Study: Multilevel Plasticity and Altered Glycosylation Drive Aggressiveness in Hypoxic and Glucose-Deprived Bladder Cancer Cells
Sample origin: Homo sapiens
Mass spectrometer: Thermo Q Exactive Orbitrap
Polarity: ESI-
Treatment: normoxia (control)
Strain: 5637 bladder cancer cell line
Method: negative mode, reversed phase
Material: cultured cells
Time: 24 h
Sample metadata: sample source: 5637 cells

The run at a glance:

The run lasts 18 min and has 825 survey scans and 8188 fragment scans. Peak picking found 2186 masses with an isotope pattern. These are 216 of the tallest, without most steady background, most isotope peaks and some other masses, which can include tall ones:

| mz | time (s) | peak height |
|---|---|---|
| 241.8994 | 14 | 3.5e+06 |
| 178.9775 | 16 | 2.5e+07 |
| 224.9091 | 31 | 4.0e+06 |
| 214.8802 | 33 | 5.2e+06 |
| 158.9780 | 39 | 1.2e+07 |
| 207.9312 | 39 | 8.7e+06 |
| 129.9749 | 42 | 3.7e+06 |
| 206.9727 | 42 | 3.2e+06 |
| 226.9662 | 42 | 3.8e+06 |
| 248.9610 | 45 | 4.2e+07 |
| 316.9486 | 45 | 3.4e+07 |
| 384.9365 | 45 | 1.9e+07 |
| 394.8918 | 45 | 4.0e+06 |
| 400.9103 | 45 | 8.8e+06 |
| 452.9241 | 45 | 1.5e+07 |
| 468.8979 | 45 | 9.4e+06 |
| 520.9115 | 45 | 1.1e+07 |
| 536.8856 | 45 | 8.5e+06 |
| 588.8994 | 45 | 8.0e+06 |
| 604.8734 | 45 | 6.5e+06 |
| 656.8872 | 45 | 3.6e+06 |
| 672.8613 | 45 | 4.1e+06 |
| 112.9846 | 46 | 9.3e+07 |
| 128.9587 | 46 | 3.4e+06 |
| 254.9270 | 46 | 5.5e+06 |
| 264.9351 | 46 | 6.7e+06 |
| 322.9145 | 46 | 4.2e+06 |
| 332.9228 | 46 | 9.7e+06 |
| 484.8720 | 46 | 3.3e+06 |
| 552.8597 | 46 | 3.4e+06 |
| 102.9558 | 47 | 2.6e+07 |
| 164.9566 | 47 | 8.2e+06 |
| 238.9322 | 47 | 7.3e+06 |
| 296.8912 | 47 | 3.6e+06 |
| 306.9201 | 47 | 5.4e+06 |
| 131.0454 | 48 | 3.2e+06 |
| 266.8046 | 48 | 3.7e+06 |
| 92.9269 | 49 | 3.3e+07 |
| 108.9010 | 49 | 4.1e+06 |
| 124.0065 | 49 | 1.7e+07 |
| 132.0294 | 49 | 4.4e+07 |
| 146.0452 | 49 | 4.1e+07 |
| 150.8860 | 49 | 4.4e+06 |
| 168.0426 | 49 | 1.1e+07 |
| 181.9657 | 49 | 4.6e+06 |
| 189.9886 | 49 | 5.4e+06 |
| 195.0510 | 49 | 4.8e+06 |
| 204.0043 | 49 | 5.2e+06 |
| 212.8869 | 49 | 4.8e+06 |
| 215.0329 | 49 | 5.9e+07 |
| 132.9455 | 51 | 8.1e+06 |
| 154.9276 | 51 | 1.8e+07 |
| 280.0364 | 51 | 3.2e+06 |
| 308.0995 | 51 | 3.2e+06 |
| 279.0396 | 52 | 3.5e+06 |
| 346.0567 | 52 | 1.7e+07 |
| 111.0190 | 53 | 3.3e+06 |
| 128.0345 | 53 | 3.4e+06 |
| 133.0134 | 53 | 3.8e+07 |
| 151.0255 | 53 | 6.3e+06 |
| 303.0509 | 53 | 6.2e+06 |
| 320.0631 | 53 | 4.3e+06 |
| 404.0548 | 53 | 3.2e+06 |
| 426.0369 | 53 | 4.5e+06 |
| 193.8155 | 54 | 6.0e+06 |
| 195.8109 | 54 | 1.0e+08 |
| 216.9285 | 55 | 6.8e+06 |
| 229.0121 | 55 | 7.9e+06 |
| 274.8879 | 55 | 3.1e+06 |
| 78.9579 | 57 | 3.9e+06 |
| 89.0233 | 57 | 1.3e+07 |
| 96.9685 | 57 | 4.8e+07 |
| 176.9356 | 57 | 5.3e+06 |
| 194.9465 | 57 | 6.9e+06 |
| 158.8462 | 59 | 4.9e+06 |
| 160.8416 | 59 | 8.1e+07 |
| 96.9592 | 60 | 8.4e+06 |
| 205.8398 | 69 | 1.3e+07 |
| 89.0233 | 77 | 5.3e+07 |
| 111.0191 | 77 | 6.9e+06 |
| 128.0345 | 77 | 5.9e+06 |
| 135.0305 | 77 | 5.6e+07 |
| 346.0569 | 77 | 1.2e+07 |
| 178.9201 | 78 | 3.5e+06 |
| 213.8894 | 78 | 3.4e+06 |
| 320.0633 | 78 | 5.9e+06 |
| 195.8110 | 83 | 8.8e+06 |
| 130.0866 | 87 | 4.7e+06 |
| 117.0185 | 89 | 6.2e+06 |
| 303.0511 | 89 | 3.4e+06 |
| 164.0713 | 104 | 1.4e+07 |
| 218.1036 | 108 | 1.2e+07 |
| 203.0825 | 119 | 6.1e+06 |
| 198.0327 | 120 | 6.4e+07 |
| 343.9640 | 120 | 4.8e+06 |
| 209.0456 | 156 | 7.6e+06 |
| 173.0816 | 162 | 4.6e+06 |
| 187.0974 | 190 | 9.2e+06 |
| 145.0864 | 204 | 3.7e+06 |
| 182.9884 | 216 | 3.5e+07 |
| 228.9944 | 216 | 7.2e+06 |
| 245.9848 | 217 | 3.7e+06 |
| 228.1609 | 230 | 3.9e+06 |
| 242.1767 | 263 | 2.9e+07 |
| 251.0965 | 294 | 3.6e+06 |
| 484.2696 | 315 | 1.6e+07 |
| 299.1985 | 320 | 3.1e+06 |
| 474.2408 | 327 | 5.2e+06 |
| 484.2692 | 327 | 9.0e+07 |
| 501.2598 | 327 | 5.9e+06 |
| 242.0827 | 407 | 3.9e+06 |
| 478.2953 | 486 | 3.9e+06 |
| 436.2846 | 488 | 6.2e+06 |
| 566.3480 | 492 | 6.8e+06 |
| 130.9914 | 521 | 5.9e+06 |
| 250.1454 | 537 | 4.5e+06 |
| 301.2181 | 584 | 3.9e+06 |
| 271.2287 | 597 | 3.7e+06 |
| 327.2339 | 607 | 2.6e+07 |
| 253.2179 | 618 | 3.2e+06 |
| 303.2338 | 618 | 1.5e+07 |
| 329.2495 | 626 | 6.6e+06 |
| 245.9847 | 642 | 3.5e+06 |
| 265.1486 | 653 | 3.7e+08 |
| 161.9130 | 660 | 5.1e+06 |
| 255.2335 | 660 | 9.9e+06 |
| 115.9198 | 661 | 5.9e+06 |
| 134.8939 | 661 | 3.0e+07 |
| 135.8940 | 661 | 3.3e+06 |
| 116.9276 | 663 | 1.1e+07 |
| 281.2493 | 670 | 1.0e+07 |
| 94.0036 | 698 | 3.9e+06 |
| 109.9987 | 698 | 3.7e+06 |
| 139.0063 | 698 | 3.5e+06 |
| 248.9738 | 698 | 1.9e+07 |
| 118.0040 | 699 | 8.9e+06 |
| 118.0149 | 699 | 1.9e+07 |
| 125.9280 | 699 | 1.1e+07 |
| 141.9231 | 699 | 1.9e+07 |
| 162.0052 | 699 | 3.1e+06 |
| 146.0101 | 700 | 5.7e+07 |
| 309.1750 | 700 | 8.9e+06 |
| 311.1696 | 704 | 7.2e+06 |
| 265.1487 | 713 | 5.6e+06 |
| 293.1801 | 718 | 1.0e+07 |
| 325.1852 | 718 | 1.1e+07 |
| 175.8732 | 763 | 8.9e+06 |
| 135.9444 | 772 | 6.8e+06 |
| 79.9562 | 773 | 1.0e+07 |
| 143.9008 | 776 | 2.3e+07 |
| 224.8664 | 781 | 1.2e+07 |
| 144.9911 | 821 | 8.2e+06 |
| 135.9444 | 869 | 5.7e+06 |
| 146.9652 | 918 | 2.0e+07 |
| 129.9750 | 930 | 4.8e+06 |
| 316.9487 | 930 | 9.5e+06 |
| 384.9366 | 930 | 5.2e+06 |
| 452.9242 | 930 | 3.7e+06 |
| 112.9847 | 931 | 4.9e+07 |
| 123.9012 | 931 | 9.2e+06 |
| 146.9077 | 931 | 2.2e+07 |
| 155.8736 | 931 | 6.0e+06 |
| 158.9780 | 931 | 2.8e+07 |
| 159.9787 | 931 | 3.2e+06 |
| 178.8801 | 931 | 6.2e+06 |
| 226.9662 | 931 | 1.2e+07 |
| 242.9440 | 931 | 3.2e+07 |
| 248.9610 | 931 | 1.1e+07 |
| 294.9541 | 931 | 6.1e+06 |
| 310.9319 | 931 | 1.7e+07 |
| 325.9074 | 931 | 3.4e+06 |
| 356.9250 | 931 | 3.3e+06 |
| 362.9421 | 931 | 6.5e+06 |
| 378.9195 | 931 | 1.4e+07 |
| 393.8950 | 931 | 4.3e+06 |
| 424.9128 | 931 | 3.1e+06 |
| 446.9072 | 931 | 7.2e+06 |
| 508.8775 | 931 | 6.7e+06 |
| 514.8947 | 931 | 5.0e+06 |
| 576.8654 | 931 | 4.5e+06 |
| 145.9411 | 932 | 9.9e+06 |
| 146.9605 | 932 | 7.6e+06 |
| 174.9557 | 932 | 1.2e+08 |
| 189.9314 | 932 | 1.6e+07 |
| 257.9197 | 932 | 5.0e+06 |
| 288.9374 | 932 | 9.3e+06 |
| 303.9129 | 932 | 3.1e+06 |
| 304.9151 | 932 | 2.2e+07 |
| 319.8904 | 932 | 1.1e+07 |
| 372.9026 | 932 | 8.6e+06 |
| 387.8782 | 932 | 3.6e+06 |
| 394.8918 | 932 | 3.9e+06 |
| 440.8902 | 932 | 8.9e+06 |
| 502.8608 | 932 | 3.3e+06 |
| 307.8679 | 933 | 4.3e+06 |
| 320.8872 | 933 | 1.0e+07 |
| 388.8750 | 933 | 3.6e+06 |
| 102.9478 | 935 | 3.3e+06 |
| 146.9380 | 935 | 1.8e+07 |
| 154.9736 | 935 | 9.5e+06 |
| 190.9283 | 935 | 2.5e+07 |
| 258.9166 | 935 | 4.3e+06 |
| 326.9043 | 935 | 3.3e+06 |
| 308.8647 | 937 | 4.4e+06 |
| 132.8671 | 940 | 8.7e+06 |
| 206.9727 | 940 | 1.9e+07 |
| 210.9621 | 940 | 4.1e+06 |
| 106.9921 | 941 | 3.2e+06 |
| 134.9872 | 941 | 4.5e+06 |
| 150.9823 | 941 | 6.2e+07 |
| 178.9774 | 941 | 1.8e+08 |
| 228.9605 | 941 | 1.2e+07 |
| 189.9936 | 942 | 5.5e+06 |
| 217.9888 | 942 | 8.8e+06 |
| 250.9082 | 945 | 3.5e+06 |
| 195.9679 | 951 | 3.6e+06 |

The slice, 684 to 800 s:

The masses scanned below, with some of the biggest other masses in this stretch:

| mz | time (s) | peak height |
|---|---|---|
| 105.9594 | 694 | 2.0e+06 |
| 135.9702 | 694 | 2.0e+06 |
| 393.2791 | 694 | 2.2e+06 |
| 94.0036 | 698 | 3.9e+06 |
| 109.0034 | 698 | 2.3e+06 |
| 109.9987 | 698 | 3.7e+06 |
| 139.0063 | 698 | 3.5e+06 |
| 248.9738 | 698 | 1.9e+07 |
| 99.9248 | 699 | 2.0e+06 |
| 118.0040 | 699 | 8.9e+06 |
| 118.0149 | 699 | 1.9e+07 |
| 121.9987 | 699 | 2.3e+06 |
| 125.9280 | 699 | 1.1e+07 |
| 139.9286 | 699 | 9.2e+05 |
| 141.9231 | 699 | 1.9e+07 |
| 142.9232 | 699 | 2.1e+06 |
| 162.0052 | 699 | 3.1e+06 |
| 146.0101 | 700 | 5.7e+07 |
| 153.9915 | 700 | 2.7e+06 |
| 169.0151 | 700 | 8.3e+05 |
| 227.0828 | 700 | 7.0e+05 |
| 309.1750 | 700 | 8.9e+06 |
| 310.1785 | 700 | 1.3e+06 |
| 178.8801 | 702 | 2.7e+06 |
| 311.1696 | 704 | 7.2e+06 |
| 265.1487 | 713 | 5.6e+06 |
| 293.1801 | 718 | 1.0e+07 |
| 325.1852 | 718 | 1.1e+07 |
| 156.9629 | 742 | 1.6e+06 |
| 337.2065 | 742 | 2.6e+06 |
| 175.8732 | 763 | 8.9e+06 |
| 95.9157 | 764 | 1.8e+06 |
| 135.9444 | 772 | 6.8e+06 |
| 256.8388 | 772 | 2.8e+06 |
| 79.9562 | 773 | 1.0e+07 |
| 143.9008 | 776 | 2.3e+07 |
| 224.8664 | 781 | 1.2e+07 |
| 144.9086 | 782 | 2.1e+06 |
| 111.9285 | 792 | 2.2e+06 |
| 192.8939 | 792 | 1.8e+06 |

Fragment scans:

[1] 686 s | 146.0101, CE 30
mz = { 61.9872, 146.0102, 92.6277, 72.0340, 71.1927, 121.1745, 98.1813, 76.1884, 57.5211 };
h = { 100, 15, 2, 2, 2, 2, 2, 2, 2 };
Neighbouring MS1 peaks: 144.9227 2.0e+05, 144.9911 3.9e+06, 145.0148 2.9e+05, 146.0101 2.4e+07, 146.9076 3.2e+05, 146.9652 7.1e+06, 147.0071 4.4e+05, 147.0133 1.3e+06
The ion is C4H4NO5-. A better scan would help confirm this.

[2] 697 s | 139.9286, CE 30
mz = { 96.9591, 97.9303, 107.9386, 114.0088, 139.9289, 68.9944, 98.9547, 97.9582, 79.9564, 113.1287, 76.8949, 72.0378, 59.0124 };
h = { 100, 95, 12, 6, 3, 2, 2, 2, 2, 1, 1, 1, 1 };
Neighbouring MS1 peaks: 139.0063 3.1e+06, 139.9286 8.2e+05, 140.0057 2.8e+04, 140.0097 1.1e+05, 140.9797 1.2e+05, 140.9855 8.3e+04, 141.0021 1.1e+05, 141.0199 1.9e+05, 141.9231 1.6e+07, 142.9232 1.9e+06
Likely inorganic or metal-containing ion.

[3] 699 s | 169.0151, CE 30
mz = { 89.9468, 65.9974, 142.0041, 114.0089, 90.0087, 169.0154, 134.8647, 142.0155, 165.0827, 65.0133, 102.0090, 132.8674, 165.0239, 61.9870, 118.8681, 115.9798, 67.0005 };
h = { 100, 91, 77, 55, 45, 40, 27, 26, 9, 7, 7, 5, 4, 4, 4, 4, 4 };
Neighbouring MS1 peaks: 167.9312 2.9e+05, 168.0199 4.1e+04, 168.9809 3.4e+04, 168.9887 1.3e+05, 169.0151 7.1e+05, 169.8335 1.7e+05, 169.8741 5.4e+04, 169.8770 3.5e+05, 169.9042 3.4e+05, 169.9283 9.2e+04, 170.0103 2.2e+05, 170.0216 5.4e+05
Neutral losses: HCN to 142.0041. No formula scored well. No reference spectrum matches.

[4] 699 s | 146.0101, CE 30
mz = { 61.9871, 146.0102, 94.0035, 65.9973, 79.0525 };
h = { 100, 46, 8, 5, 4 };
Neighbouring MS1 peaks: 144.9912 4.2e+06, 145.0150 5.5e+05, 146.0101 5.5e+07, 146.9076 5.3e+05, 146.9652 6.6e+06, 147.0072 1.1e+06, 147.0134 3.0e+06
The ion is C4H4NO5-. A better scan would help confirm this.

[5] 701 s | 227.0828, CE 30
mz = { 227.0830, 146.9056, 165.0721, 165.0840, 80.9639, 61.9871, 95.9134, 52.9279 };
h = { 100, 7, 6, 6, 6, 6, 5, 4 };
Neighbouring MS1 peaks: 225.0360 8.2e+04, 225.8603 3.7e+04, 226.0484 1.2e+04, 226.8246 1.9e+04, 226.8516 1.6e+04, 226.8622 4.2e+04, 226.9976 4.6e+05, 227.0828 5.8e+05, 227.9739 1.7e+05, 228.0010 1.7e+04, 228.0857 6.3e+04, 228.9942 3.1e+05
Best ion formula, uncertain: C13H11N2O2-.

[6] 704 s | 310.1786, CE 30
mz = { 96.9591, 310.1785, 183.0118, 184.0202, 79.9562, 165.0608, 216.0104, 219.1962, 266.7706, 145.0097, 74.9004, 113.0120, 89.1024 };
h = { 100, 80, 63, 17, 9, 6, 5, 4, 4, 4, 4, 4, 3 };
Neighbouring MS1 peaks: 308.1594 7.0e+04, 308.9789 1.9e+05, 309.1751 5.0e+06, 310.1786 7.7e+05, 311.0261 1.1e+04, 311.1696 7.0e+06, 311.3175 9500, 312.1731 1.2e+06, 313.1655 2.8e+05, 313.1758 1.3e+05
Best ion formula, uncertain: C14H29O5S-. The selected precursor is its M+1 isotope peak.

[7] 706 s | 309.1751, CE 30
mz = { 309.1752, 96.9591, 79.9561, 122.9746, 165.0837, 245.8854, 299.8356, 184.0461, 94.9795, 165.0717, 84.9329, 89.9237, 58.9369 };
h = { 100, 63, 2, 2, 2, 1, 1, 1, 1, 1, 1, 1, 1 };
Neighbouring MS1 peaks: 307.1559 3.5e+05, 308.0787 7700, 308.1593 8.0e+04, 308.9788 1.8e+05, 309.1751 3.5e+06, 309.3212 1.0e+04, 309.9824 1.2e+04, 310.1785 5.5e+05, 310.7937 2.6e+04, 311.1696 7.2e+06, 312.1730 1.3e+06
Best ion formula, uncertain: C14H29O5S-. A better scan would help confirm this.

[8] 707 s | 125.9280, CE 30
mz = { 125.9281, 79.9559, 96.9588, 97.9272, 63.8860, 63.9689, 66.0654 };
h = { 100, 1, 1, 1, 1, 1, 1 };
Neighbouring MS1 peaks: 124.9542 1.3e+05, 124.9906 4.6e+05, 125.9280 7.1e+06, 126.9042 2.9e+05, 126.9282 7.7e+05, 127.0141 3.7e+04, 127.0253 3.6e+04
Likely inorganic or metal-containing ion.

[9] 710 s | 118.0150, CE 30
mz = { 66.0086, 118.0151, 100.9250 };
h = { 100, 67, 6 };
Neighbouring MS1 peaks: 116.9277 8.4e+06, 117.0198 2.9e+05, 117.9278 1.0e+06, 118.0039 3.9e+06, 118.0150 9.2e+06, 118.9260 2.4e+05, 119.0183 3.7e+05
Best ion formula, uncertain: C3H4NO4-. A better scan would help confirm this.

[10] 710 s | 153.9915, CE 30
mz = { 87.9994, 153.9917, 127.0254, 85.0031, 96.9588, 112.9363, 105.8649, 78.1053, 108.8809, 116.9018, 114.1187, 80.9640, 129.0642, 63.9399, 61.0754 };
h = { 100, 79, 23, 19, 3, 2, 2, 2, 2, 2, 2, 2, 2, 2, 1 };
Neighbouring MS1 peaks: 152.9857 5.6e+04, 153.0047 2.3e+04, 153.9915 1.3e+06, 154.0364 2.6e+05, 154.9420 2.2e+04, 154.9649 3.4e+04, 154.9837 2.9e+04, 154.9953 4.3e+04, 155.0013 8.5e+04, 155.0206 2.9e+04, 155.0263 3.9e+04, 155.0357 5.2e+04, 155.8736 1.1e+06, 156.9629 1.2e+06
Best ion formula, uncertain: C3H5ClNO4-. This ion alone may not settle the call. Much of the strong signal is not assigned to this ion.

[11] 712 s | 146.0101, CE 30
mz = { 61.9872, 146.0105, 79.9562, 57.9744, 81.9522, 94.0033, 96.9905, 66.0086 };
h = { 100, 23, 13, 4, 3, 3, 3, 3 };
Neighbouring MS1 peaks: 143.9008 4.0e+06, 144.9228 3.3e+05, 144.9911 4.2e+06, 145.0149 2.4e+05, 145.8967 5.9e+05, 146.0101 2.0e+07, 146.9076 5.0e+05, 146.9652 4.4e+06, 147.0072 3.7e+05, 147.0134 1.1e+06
Likely inorganic or metal-containing ion.

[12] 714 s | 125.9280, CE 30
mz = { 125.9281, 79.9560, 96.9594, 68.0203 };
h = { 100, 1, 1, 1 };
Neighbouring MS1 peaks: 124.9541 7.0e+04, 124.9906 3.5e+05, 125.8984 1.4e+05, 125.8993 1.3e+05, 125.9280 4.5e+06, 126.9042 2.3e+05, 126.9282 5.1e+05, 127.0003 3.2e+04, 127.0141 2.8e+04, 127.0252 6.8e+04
Likely inorganic or metal-containing ion. A better scan would help confirm this.

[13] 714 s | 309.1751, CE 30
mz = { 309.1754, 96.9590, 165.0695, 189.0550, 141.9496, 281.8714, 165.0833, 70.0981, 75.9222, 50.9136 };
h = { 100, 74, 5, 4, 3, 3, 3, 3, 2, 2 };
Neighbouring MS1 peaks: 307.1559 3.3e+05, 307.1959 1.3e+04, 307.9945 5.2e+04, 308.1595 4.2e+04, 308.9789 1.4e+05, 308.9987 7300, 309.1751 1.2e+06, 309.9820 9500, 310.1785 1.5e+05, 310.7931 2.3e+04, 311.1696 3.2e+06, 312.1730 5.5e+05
Best ion formula, uncertain: C14H29O5S-. A better scan would help confirm this.

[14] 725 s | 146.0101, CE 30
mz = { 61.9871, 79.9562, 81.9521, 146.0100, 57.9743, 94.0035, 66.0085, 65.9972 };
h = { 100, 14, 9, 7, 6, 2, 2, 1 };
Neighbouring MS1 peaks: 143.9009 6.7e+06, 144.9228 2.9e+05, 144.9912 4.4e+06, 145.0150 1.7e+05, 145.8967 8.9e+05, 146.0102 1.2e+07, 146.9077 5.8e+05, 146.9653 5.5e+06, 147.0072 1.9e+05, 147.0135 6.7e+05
Likely inorganic or metal-containing ion.

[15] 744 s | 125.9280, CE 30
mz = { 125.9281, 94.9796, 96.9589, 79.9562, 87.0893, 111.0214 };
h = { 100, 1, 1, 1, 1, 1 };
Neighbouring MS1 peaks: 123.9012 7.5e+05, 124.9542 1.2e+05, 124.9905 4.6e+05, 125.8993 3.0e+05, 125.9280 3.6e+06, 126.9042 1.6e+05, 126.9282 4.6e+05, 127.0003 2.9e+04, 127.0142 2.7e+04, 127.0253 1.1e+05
Likely inorganic or metal-containing ion.

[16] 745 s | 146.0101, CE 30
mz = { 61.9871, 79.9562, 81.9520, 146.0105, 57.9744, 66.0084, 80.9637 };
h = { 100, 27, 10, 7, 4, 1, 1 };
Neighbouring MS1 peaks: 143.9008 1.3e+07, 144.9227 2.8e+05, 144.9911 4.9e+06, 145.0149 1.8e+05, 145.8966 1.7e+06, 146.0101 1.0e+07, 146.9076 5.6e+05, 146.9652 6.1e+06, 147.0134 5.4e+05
Likely inorganic or metal-containing ion.

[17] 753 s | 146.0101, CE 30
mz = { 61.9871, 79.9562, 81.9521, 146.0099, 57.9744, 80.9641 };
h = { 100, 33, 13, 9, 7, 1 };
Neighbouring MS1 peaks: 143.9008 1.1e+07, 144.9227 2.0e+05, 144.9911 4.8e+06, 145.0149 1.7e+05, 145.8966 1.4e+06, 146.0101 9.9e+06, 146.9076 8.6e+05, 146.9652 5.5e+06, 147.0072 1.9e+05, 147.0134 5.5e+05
Likely inorganic or metal-containing ion.

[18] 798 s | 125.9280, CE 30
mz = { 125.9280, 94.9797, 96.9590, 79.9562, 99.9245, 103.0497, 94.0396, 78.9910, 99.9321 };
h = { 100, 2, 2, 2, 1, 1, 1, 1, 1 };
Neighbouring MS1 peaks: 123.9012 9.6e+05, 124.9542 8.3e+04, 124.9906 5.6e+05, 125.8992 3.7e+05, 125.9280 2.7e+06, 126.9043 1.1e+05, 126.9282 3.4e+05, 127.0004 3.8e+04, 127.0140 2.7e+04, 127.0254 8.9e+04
Likely inorganic or metal-containing ion.

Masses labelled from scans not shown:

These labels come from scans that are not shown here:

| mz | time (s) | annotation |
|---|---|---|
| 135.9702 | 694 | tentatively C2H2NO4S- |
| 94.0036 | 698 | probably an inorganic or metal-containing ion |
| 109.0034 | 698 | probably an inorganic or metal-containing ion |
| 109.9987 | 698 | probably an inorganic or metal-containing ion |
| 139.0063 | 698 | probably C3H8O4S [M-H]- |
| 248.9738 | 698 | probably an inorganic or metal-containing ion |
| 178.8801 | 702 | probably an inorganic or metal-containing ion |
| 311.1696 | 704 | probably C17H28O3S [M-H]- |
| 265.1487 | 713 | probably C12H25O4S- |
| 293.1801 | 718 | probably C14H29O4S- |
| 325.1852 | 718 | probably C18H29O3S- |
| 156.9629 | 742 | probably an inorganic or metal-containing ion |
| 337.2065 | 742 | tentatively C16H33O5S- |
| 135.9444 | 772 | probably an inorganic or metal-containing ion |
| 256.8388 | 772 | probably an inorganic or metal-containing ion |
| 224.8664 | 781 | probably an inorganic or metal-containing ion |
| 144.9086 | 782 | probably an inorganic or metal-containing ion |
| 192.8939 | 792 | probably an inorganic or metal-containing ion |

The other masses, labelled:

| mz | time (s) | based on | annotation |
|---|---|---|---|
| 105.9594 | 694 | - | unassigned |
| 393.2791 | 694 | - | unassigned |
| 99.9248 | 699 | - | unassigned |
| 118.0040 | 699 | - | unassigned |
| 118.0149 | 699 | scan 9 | tentatively C3H4NO4- |
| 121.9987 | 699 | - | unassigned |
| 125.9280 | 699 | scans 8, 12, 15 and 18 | probably an inorganic or metal-containing ion |
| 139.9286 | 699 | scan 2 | probably an inorganic or metal-containing ion |
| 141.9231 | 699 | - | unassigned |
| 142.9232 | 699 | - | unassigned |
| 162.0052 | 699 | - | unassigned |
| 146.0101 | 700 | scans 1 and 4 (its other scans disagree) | probably C4H4NO5- |
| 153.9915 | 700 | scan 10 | tentatively C3H5ClNO4- (the spectrum may be mixed) |
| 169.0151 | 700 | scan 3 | unassigned |
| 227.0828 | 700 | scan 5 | tentatively C13H11N2O2- |
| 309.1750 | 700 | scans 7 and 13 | tentatively C14H29O5S- |
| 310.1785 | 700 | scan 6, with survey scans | probably an isotope peak of 309.1750 |
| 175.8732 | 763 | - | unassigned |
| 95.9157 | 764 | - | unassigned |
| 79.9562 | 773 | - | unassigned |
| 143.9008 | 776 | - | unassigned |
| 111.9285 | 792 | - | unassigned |